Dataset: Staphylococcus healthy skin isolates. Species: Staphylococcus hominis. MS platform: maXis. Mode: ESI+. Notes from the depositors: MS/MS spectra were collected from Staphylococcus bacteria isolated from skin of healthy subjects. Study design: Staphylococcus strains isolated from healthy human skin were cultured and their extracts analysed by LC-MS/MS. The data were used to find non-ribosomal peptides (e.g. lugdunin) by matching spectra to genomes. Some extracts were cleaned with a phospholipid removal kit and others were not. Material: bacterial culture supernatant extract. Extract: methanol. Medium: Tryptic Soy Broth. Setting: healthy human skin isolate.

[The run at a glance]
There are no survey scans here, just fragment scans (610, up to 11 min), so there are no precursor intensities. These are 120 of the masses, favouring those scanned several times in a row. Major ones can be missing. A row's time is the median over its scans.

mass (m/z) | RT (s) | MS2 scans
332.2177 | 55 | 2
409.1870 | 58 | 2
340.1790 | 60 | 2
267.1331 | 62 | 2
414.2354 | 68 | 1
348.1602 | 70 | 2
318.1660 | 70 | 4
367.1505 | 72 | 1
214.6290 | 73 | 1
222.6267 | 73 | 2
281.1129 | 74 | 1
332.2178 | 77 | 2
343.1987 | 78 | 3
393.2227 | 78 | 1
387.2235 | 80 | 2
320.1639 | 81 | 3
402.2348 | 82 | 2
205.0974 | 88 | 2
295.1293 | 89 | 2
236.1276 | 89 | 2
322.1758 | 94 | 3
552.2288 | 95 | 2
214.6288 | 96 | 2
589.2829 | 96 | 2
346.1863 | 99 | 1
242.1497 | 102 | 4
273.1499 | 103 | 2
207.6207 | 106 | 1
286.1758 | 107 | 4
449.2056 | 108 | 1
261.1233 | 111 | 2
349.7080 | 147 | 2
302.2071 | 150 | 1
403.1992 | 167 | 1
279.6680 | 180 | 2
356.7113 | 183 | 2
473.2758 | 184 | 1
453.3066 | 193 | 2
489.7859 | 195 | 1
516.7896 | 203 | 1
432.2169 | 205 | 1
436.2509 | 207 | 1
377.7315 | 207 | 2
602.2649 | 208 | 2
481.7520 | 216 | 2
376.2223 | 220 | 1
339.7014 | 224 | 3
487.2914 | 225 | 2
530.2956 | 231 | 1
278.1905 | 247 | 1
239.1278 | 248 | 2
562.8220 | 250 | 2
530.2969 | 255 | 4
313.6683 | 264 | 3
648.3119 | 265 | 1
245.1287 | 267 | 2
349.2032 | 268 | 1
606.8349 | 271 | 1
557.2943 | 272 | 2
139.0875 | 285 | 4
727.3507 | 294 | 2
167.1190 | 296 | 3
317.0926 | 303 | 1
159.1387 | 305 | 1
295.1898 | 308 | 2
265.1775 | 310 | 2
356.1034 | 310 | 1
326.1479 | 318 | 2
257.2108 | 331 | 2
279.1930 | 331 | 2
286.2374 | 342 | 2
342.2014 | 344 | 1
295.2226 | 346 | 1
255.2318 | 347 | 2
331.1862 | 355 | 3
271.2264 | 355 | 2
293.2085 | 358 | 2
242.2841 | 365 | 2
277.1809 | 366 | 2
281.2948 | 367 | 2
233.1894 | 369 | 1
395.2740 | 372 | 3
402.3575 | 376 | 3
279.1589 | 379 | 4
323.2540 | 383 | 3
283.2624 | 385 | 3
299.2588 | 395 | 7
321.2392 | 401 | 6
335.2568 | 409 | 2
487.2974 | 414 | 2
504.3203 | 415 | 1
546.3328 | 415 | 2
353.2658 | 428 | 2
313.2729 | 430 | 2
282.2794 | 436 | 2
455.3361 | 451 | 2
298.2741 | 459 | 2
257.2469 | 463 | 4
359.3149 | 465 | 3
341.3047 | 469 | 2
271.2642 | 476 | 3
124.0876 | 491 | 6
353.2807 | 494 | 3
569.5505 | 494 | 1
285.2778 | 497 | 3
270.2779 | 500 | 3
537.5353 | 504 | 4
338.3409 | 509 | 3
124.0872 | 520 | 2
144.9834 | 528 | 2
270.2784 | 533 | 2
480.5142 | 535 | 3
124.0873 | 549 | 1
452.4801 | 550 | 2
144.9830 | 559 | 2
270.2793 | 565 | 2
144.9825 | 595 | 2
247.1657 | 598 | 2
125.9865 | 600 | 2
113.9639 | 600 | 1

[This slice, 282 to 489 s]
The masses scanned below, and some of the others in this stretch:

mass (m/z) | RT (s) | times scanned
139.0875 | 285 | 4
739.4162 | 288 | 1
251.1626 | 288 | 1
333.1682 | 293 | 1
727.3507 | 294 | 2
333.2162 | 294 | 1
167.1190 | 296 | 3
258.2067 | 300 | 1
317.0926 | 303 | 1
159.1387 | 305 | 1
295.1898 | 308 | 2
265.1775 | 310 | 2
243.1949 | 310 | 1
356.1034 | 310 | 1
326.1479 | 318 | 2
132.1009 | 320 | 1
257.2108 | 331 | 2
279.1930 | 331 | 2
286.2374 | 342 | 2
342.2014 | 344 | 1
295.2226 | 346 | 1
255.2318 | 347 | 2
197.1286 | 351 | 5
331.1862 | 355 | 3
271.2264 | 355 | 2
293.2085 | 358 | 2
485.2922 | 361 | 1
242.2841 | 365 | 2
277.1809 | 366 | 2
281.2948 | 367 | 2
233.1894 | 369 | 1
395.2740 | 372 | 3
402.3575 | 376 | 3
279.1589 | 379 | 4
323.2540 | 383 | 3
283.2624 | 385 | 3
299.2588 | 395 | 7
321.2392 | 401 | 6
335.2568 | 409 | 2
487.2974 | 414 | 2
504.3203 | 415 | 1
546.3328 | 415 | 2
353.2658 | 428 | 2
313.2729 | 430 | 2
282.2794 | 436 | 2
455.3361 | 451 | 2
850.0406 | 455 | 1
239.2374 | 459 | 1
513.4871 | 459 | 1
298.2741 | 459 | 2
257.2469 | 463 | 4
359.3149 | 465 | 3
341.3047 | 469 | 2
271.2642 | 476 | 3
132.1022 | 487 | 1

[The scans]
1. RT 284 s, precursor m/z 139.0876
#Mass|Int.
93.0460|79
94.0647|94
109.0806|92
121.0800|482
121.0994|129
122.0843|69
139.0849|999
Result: Ion formula C7H11N2O+; adduct and structure open. This scan alone may not settle the call.

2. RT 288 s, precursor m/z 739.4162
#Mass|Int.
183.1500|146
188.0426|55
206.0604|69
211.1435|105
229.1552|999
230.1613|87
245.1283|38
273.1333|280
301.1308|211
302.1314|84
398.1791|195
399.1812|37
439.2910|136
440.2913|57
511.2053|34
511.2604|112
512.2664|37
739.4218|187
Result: Ion C37H55N8O8+, likely [M+H]+ of C37H54N8O8; structure open. Estimated probability 0.80.
Peak assignments: 183.1500 C10H19N2O+ | 206.0604 C14H8NO+ | 229.1552 C11H21N2O3+

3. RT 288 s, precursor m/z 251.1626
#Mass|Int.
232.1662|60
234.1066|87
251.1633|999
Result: Best ion formula, uncertain: C15H23O3+. This scan alone may not settle the call.

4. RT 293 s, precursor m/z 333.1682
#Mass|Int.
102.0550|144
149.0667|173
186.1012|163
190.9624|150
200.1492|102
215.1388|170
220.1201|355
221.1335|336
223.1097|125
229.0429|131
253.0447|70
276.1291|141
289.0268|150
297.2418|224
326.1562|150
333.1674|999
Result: Best ion formula, uncertain: C17H26NaO5+. Another ion of the same compound would help confirm this.

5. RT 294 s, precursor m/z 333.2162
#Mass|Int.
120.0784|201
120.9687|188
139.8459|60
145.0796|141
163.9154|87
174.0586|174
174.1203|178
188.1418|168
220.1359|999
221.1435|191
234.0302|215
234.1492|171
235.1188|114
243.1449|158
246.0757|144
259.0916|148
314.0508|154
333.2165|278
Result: Ion formula C19H29N2O3+; adduct and structure open. This scan alone may not settle the call. Some main peaks are unassigned, so the spectrum may be mixed.

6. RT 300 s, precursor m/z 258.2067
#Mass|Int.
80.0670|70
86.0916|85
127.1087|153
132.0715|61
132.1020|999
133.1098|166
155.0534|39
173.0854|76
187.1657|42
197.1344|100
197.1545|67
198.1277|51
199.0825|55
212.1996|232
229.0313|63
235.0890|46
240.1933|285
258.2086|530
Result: Ion C14H28NO3+, likely [M+H]+ of C14H27NO3; structure open. Estimated probability 0.95. Likely class: Carboxylic acids and derivatives.
Structure candidates for C14H27NO3 [M+H]+, most likely first: 7% 3-methyl-2-(octanoylamino)pentanoic acid, CCCCCCCC(=O)NC(C(=O)O)C(C)CC (in silico) | 5% Leu-C8:0, CCCCCCCC(=O)NC(CC(C)C)C(=O)O | 88% other
Peak assignments: 132.1020 C6H14NO2+ loss of C8H14O | 197.1545 C12H21O2+ loss of C2H7NO | 212.1996 C13H26NO+ loss of CH2O2 | 240.1933 C14H26NO2+ loss of H2O | 258.2086 precursor

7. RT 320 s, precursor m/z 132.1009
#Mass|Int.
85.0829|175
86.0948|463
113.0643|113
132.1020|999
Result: Ion C6H14NO2+, likely [M+H]+ of C6H13NO2; structure open. Estimated probability 0.92. Likely class: Carboxylic acids and derivatives.
Peak assignments: 86.0948 C5H12N+ loss of CH2O2 | 132.1020 precursor

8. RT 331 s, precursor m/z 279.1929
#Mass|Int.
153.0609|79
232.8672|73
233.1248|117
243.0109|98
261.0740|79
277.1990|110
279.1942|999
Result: Best ion formula, uncertain: C15H28NaO3+. Another ion of the same compound would help confirm this.

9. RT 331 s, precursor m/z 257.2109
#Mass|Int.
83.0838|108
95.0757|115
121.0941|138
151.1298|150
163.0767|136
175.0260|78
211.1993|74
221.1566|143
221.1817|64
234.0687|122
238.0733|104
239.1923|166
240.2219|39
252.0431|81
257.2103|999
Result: Best ion formula, uncertain: C15H29O3+. This scan alone may not settle the call.

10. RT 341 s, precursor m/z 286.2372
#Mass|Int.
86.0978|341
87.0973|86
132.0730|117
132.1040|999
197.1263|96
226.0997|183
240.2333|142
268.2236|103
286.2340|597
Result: Ion formula C16H32NO3+; adduct and structure open. This scan alone may not settle the call.

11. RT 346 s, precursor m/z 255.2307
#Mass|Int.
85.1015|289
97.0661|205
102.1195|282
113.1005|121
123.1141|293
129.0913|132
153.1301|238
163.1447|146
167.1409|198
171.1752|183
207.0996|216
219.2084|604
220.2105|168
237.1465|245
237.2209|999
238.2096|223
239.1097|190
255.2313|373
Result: Ion C16H31O2+, likely [M+H]+ of C16H30O2; structure open. Estimated probability 0.91.
Structure candidates for C16H30O2 [M+H]+, most likely first: 5% 9-octyloxonan-2-one, CCCCCCCCC1CCCCCCC(=O)O1 | 5% 10-heptyloxecan-2-one, CCCCCCCC1CCCCCCCC(=O)O1 | 90% other
Peak assignments: 85.1015 C6H13+ loss of C10H18O2 | 97.0661 C6H9O+ loss of C10H22O | 129.0913 C7H13O2+ loss of C9H18 | 167.1409 C11H19O+ loss of C5H12O | 171.1752 C11H23O+ loss of C5H8O | 219.2084 C16H27+ loss of 2 H2O | 237.2209 C16H29O+ loss of H2O | 255.2313 precursor

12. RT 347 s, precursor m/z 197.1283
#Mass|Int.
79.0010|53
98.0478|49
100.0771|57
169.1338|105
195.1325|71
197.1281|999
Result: Best ion formula, uncertain: C10H17N2O2+. Estimated probability 0.58.
Structure candidates for C10H16N2O2 [M+H]+, most likely first: 10% 2-(4-cyclopropyl-3-methyl-5-oxopiperazin-1-yl)acetaldehyde, CC1CN(CC=O)CC(=O)N1C1CC1 | 90% other
Peak assignments: 100.0771 C5H10NO+ loss of C5H7NO | 169.1338 C9H17N2O+ loss of CO | 197.1281 precursor

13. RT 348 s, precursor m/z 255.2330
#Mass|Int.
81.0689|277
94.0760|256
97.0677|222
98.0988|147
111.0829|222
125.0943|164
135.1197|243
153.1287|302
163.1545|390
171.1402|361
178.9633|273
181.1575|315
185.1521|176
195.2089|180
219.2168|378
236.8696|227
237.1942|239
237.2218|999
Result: A weak lead: FA 16:1, C16H30O2, [M+H]+.

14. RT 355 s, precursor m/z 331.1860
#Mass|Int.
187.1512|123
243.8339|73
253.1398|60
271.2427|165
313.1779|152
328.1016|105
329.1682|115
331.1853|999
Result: Best ion formula, uncertain: C18H28NaO4+. Another ion of the same compound would help confirm this.

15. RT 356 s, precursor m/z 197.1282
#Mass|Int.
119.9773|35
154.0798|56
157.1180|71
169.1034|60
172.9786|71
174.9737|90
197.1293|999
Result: Best ion formula, uncertain: C10H17N2O2+. This scan alone may not settle the call.

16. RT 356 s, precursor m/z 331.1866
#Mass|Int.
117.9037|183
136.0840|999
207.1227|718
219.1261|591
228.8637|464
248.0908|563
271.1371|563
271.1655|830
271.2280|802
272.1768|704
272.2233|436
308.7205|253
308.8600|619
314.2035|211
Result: Best ion formula, uncertain: C18H28NaO4+. Another ion of the same compound would help confirm this.

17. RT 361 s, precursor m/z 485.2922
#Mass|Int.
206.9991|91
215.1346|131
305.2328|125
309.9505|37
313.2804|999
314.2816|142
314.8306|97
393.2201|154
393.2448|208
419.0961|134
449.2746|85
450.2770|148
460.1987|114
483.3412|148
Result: Best ion formula, uncertain: C22H46O9P+. This scan alone may not settle the call.

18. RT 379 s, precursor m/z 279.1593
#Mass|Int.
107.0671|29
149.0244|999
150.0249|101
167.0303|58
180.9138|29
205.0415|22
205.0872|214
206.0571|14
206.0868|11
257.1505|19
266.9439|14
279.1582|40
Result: Ion C16H23O4+, likely [M+H]+ of C16H22O4; structure open. Estimated probability 1.00. Likely class: Benzene and substituted derivatives.
Peak assignments: 149.0244 C8H5O3+ loss of C8H18O | 205.0872 C12H13O3+ loss of C4H10O | 279.1582 precursor

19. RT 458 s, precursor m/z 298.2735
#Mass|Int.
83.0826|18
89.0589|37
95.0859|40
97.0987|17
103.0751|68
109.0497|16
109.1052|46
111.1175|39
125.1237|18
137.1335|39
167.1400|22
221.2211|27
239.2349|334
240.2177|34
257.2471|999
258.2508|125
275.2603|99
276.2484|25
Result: Ion formula C18H36NO2+; adduct and structure open. Estimated probability 0.95.
Peak assignments: 103.0751 C5H11O2+ loss of C13H25N | 239.2349 C16H31O+ loss of C2H5NO | 257.2471 C16H33O2+ loss of C2H3N

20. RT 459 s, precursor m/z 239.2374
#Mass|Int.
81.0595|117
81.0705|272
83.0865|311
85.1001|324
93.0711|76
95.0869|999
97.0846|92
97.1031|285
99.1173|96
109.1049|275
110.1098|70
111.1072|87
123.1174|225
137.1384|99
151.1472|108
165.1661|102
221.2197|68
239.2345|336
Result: Ion formula C16H31O+; adduct and structure open. Estimated probability 1.00. Likely class: Fatty Acyls.
Peak assignments: 81.0705 C6H9+ loss of C10H22O | 83.0865 C6H11+ loss of C10H20O | 85.1001 C6H13+ loss of C10H18O | 93.0711 C7H9+ | 95.0869 C7H11+ loss of C9H20O | 99.1173 C7H15+ loss of C9H16O | 123.1174 C9H15+ loss of C7H16O | 151.1472 C11H19+ loss of C5H12O | 239.2345 precursor

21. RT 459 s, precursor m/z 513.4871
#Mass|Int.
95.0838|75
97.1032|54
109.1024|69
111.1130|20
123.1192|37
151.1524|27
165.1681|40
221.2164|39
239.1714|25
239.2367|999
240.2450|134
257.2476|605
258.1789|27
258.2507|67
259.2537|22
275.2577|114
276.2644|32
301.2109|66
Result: Ion formula C32H65O4+; adduct and structure open. Estimated probability 0.96.
Peak assignments: 95.0838 C7H11+ | 109.1024 C8H13+ | 239.2367 C16H31O+ | 257.2476 C16H33O2+ | 275.2577 C16H35O3+

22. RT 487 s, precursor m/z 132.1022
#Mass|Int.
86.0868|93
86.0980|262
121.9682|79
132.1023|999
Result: Ion C6H14NO2+, likely [M+H]+ of C6H13NO2; structure open. Estimated probability 0.96.
Structure candidates for C6H13NO2 [M+H]+, most likely first: 34% Isoleucine, CCC(C)C(N)C(=O)O | 5% Leucine, CC(C)CC(N)C(=O)O | 61% other
Peak assignments: 86.0980 C5H12N+ loss of CH2O2 | 132.1023 precursor

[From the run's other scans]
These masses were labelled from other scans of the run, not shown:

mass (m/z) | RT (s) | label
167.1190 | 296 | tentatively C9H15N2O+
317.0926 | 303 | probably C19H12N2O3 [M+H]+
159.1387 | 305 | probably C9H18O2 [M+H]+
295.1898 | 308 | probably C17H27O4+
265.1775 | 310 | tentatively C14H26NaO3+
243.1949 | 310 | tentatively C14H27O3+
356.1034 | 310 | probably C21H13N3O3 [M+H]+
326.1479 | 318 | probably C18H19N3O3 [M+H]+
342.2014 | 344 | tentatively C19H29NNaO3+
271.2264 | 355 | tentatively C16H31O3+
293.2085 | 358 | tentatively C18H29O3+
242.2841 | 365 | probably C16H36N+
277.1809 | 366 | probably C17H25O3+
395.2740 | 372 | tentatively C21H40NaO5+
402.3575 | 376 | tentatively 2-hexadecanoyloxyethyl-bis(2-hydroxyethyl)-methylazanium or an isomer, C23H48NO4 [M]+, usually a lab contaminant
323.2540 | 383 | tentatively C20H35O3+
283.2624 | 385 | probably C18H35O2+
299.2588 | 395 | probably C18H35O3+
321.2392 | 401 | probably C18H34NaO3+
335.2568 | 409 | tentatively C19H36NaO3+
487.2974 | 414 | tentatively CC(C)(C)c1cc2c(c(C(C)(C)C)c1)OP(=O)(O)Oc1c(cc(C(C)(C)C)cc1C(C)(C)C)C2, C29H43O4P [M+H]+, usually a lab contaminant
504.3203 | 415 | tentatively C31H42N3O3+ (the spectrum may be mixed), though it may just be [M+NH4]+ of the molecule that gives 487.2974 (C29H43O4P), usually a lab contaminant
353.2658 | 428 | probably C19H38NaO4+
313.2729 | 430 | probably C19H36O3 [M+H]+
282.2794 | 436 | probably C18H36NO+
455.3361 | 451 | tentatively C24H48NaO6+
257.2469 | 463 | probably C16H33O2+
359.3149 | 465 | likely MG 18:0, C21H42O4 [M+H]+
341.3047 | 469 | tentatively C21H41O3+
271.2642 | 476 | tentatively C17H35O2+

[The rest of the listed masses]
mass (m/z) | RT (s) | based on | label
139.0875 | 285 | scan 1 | probably C7H11N2O+
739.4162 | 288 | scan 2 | probably C37H54N8O8 [M+H]+
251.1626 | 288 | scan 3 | tentatively C15H23O3+
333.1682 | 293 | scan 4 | tentatively C17H26NaO5+
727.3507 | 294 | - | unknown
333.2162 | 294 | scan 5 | probably C19H29N2O3+ (the spectrum may be mixed)
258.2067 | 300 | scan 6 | probably C14H27NO3 [M+H]+
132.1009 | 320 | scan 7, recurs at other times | probably C6H13NO2 [M+H]+ (perhaps background, or a peak's tail)
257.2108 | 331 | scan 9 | tentatively C15H29O3+
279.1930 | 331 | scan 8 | tentatively C15H28NaO3+
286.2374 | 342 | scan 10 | probably C16H32NO3+
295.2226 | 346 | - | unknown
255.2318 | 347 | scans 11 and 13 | tentatively FA 16:1, C16H30O2 [M+H]+
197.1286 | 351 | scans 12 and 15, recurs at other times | tentatively C10H17N2O2+ (perhaps background, or a peak's tail)
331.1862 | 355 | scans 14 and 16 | tentatively C18H28NaO4+
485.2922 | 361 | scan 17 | tentatively C22H46O9P+
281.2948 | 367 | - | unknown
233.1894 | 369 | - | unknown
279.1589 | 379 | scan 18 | probably C16H22O4 [M+H]+
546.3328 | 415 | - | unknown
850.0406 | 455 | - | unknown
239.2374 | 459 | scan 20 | C16H31O+
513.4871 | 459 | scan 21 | C32H65O4+
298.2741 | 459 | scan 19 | C18H36NO2+
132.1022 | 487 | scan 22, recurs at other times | probably C6H13NO2 [M+H]+ (perhaps background, or a peak's tail)